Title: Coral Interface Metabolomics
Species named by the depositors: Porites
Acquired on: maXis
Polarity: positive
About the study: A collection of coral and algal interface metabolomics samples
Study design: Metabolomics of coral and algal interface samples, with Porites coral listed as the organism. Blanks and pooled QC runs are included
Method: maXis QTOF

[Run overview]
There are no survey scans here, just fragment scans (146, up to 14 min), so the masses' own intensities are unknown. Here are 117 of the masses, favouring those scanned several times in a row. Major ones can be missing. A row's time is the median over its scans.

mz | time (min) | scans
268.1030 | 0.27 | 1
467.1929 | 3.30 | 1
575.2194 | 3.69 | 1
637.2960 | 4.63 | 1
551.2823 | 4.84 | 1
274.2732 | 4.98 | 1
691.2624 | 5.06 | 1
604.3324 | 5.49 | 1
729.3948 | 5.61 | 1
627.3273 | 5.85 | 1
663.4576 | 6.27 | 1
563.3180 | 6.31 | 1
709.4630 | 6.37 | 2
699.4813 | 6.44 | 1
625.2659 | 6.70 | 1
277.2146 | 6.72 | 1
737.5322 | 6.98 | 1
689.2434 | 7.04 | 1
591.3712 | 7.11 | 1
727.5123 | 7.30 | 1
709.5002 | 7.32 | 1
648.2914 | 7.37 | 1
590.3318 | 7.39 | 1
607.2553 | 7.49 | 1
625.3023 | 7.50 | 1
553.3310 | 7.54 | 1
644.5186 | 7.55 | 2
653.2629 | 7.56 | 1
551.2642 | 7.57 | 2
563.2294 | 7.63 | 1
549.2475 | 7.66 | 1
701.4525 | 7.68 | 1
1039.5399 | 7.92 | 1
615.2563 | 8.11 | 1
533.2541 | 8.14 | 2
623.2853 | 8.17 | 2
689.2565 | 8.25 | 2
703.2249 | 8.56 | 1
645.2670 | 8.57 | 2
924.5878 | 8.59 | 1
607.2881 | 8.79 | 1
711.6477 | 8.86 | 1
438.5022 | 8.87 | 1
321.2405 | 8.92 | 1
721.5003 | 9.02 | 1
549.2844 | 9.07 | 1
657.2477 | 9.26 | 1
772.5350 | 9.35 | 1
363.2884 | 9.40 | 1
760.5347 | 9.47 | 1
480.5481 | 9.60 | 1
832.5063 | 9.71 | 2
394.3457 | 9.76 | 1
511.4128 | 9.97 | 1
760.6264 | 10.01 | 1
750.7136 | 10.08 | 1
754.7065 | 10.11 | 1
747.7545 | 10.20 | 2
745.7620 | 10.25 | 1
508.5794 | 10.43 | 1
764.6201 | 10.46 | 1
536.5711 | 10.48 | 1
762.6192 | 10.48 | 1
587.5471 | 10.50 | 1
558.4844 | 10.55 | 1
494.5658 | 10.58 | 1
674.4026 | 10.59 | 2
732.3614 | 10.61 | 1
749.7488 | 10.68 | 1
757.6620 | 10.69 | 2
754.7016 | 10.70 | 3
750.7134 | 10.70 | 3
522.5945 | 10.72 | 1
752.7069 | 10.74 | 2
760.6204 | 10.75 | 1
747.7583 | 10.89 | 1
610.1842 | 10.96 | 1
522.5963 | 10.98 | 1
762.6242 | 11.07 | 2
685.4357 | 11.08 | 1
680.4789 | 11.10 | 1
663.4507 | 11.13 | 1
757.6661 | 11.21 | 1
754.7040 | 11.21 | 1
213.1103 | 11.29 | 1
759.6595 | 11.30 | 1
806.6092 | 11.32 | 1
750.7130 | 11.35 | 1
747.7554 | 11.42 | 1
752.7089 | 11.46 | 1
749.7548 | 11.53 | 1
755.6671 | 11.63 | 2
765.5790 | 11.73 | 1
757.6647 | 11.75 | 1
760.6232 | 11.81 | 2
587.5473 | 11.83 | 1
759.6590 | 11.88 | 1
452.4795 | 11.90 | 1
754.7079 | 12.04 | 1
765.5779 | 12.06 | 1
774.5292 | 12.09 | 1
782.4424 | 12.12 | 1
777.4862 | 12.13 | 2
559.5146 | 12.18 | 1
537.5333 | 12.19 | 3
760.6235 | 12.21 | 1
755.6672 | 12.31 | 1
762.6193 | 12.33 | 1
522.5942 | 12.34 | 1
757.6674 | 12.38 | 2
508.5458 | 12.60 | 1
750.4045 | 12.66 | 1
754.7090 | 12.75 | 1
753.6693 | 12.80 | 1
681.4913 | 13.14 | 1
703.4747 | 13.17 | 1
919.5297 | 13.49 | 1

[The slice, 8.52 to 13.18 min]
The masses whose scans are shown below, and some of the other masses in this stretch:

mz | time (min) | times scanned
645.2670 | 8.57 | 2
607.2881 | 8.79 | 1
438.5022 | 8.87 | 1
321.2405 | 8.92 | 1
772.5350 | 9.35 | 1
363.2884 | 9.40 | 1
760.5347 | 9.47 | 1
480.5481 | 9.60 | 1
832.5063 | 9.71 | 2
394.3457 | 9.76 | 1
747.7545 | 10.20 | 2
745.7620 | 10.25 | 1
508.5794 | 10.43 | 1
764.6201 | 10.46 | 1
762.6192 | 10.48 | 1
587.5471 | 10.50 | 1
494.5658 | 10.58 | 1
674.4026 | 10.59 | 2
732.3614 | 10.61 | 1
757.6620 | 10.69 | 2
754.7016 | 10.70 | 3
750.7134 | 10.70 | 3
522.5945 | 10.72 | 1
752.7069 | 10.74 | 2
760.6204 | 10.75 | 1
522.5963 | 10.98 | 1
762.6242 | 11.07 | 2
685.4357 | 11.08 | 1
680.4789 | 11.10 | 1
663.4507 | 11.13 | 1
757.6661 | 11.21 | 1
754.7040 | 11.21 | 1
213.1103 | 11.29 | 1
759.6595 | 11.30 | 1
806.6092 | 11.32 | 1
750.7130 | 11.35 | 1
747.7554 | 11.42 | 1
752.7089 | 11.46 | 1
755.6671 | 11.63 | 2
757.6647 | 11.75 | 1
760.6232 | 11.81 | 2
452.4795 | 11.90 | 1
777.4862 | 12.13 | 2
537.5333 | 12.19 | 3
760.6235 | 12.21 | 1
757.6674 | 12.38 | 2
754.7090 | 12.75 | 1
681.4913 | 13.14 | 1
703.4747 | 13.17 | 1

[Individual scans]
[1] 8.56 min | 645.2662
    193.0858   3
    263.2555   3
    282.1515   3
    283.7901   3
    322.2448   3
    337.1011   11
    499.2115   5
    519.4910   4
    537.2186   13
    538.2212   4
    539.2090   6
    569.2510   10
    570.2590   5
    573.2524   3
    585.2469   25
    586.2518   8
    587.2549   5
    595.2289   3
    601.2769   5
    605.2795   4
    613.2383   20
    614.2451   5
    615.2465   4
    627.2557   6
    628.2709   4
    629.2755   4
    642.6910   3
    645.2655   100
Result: Tentative composition C35H42NaO10+.
Peak formulas, by exact mass:
  193.0858 C11H13O3+
  539.2090 C33H31O7+
  585.2469 C33H38NaO8+
  601.2769 C34H42NaO8+
  613.2383 C34H38NaO9+
  627.2557 C35H40NaO9+
  645.2655 C35H42NaO10+ (precursor)

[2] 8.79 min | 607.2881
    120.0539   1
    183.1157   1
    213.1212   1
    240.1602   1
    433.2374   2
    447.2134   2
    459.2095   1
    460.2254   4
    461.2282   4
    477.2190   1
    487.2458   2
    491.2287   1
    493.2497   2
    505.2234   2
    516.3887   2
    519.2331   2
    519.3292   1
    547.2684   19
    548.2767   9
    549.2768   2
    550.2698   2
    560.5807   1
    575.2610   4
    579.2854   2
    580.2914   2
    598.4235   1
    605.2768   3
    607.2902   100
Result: Tentative composition C33H44NaO9+.
Peak formulas, by exact mass:
  433.2374 C28H33O4+
  447.2134 C26H32NaO5+
  461.2282 C27H34NaO5+
  491.2287 C26H35O9+
  505.2234 C30H33O7+
  519.2331 C29H36NaO7+
  575.2610 C32H40NaO8+
  607.2902 C33H44NaO9+ (precursor)

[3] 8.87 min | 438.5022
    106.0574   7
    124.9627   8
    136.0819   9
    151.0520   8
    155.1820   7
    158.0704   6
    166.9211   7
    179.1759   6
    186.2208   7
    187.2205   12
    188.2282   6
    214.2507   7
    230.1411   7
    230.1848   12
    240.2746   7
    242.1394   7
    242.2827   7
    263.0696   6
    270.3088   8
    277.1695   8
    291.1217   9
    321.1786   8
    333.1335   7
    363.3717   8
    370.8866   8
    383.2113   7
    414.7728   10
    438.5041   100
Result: Tentative composition C30H64N+. This scan alone may not settle the call.

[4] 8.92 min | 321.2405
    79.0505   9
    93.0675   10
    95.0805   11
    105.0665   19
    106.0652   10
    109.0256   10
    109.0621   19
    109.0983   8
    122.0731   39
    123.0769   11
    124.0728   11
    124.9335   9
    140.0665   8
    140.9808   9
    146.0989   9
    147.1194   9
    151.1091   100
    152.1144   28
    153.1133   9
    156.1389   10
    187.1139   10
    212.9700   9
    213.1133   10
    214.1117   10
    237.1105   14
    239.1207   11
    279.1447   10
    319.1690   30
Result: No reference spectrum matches. No formula scored well. Small ions: 156.1389 C9H18NO+, 153.1133 C7H13N4+, 106.0652 C7H8N+.

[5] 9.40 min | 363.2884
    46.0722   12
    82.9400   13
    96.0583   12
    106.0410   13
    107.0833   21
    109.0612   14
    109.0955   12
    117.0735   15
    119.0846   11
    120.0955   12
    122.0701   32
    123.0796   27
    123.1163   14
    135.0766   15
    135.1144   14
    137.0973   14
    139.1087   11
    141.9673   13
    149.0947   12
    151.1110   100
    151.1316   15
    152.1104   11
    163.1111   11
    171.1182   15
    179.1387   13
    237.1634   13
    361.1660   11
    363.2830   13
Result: Tentative composition C23H39O3+. Much of the strong signal is not assigned to this ion.

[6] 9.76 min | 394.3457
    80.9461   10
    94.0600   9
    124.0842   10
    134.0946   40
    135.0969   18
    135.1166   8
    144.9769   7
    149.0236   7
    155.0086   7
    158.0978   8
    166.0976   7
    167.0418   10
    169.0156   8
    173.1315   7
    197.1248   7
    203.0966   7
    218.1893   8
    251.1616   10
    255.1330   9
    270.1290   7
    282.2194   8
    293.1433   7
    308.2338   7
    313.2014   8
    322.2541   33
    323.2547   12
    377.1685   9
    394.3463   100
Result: Tentative composition C28H44N+.

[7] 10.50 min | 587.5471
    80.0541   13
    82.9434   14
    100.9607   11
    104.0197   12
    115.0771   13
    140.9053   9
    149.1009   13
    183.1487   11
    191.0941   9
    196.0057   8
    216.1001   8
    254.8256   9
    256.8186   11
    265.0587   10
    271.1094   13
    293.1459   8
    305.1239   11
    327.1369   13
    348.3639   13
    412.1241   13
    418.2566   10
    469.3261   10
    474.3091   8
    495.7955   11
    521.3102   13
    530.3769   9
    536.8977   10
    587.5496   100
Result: Tentative composition C36H72N2NaO2+. Another ion of the same compound would help confirm this.

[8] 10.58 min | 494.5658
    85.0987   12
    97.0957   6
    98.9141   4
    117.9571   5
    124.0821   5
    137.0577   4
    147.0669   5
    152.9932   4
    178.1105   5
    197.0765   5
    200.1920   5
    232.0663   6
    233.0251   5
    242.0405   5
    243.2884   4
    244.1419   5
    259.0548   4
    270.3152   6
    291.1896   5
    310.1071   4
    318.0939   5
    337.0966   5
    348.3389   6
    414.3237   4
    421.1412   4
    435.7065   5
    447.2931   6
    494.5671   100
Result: Tentative composition C34H72N+.

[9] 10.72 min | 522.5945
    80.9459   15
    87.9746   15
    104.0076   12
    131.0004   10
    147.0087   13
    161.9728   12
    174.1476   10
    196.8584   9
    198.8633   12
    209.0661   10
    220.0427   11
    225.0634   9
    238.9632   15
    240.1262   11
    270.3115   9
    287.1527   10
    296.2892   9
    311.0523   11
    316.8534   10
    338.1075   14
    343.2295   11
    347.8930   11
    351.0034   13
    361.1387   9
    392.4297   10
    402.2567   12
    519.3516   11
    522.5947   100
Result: Tentative composition C36H76N+. This scan alone may not settle the call. Much of the strong signal is not assigned to this ion.

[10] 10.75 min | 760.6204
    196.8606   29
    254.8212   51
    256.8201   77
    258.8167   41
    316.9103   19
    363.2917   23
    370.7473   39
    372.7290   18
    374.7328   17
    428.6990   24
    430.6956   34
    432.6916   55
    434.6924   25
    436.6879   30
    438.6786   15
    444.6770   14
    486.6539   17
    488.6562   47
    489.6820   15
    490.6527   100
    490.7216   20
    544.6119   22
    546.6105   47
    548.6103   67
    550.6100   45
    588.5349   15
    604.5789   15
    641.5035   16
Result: Tentative composition C43H87NO7P+. Much of the strong signal is not assigned to this ion.

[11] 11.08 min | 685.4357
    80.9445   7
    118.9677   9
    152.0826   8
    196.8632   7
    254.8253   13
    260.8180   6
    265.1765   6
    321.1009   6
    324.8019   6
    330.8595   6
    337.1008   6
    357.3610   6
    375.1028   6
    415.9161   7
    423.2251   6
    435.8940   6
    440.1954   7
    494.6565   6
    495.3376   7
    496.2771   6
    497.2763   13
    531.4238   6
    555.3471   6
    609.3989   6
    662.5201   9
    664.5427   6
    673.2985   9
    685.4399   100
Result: The ion is C42H63NaO4P+. Another ion of the same compound would help confirm this.

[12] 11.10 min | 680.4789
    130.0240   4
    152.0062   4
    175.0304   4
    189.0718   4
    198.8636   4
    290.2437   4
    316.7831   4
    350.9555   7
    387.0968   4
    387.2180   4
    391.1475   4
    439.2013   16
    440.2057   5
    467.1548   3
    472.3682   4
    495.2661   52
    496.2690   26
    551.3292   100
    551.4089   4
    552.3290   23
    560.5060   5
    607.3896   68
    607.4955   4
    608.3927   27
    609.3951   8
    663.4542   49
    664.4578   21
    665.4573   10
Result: Likely Tris(2,4-di-tert-butylphenyl)phosphate, CC(C)(C)c1ccc(OP(=O)(Oc2ccc(C(C)(C)C)cc2C(C)(C)C)Oc2ccc(C(C)(C)C)cc2C(C)(C)C)c(C(C)(C)C)c1 (C42H63O4P, [M+NH4]+).
Peak formulas, by exact mass:
  439.2013 C26H32O4P+
  495.2661 C30H40O4P+
  551.3292 C34H48O4P+
  607.3896 C38H56O4P+
  663.4542 C42H64O4P+
Possible structures for C42H63O4P [M+NH4]+ (probability):
  Tris(2,4-di-tert-butylphenyl)phosphate, CC(C)(C)c1ccc(OP(=O)(Oc2ccc(C(C)(C)C)cc2C(C)(C)C)Oc2ccc(C(C)(C)C)cc2C(C)(C)C)c(C(C)(C)C)c1 0.81
  not listed 0.19

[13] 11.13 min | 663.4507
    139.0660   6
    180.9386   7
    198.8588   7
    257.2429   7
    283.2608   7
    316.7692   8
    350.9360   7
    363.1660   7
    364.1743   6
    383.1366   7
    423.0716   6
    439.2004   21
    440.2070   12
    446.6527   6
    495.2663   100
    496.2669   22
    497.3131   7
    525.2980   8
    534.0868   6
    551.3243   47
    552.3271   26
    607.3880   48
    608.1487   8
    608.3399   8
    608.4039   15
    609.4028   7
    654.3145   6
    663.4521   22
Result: Comes out with scan 12, and the two masses fit one molecule, C42H63O4P, as [M+NH4]+ there and [M+H]+ here. That would make the ion C42H64O4P+.
Peak formulas, by exact mass:
  495.2663 C30H40O4P+
  607.3880 C38H56O4P+
  663.4521 C42H64O4P+ (precursor)
Possible structures for C42H63O4P [M+H]+ (probability):
  Tris(2,4-di-tert-butylphenyl)phosphate, CC(C)(C)c1ccc(OP(=O)(Oc2ccc(C(C)(C)C)cc2C(C)(C)C)Oc2ccc(C(C)(C)C)cc2C(C)(C)C)c(C(C)(C)C)c1 0.18
  not listed 0.82

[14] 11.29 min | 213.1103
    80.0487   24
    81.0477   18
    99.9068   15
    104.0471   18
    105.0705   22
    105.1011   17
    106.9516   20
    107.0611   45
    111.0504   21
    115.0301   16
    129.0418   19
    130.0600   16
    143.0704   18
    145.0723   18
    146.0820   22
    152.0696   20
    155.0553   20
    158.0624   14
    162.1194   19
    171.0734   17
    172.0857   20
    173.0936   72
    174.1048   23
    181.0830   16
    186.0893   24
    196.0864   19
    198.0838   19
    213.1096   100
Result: The ion at 107.0611 would be the monomer if this is a proton-bound dimer. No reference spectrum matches. No formula scored well. Small ions: 146.0820 C6H12NO3+, 143.0704 C7H11O3+, 80.0487 C5H6N+.

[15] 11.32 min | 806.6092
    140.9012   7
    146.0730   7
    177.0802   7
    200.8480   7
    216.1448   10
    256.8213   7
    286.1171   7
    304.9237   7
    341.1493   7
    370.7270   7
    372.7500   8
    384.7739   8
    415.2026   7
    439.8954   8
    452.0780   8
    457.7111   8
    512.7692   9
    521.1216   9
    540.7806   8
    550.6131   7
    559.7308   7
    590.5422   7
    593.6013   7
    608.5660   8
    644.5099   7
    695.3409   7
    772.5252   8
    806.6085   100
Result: Tentative composition C45H85NNaO9+. Another ion of the same compound would help confirm this.

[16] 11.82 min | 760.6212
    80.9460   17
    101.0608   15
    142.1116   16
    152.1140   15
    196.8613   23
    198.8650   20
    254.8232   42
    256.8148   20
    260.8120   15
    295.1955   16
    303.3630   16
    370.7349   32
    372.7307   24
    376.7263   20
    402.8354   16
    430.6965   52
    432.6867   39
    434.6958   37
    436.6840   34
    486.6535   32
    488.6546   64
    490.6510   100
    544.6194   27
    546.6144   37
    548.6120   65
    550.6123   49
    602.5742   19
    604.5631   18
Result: Tentative composition C43H87NO7P+. Much of the strong signal is not assigned to this ion.

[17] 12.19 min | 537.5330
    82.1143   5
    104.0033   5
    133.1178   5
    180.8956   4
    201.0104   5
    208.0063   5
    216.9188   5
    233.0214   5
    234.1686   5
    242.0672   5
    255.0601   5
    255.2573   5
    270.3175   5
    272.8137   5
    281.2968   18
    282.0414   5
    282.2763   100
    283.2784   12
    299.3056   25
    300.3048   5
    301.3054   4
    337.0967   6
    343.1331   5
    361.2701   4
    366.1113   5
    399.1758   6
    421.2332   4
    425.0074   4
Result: Tentative composition C34H69N2O2+. This scan alone may not settle the call.

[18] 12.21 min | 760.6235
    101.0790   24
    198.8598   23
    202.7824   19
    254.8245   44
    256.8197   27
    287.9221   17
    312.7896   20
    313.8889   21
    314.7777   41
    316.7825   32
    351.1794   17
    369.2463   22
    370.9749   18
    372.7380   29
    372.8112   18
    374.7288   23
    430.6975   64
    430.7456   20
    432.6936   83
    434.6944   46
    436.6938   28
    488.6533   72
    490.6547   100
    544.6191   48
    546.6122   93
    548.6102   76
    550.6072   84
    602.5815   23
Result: Tentative composition C43H87NO7P+. This scan alone may not settle the call. Much of the strong signal is not assigned to this ion.

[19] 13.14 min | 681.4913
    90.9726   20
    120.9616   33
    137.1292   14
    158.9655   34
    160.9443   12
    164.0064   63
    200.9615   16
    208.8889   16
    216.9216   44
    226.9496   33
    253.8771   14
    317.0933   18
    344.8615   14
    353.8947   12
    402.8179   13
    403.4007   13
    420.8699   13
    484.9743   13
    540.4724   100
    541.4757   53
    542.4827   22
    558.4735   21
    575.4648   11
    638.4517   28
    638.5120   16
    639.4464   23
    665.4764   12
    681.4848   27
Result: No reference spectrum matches. No formula scored well. Neutral losses: C3H6 to 639.4464, C2H8NO4P to 540.4724.

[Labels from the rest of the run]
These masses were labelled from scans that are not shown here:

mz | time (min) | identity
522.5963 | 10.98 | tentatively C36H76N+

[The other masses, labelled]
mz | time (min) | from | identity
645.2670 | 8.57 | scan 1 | tentatively C35H42NaO10+
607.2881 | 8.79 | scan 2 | tentatively C33H44NaO9+
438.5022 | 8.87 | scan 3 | tentatively C30H64N+
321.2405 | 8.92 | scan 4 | no label
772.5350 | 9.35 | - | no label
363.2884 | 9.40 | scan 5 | tentatively C23H39O3+ (the spectrum may be mixed)
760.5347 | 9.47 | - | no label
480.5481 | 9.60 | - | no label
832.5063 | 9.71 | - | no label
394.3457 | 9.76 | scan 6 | tentatively C28H44N+
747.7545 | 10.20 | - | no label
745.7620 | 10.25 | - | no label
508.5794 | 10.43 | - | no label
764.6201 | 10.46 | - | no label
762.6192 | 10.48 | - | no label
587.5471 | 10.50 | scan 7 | tentatively C36H72N2NaO2+
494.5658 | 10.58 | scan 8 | tentatively C34H72N+
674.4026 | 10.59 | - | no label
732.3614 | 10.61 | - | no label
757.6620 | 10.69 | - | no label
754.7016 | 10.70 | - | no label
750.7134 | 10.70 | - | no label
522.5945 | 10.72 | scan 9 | tentatively C36H76N+ (the spectrum may be mixed)
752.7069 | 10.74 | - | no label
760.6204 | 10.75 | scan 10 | tentatively C43H87NO7P+ (the spectrum may be mixed)
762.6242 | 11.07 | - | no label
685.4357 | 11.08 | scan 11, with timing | probably [M+Na]+ of the molecule that gives 680.4789 (likely Tris(2,4-di-tert-butylphenyl)phosphate), usually a lab contaminant
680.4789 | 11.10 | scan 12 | likely Tris(2,4-di-tert-butylphenyl)phosphate, C42H63O4P [M+NH4]+, usually a lab contaminant
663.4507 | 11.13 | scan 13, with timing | probably [M+H]+ of the molecule that gives 680.4789 (likely Tris(2,4-di-tert-butylphenyl)phosphate), usually a lab contaminant
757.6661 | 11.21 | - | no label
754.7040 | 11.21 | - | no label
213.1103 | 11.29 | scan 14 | no label
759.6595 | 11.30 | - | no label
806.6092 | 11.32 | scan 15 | tentatively C45H85NNaO9+
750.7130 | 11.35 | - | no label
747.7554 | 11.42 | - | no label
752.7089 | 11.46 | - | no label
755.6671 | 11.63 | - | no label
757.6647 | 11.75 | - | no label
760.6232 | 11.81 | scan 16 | tentatively C43H87NO7P+ (the spectrum may be mixed)
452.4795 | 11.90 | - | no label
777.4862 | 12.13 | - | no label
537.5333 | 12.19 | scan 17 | tentatively C34H69N2O2+
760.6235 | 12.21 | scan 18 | tentatively C43H87NO7P+ (the spectrum may be mixed)
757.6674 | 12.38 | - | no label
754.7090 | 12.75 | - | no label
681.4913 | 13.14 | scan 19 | no label
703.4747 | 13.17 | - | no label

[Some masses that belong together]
- At 11.10 min, 3 masses probably come from one molecule, likely Tris(2,4-di-tert-butylphenyl)phosphate (C42H63O4P), usually a lab contaminant: 680.4789 [M+NH4]+, 663.4507 [M+H]+ and 685.4357 [M+Na]+.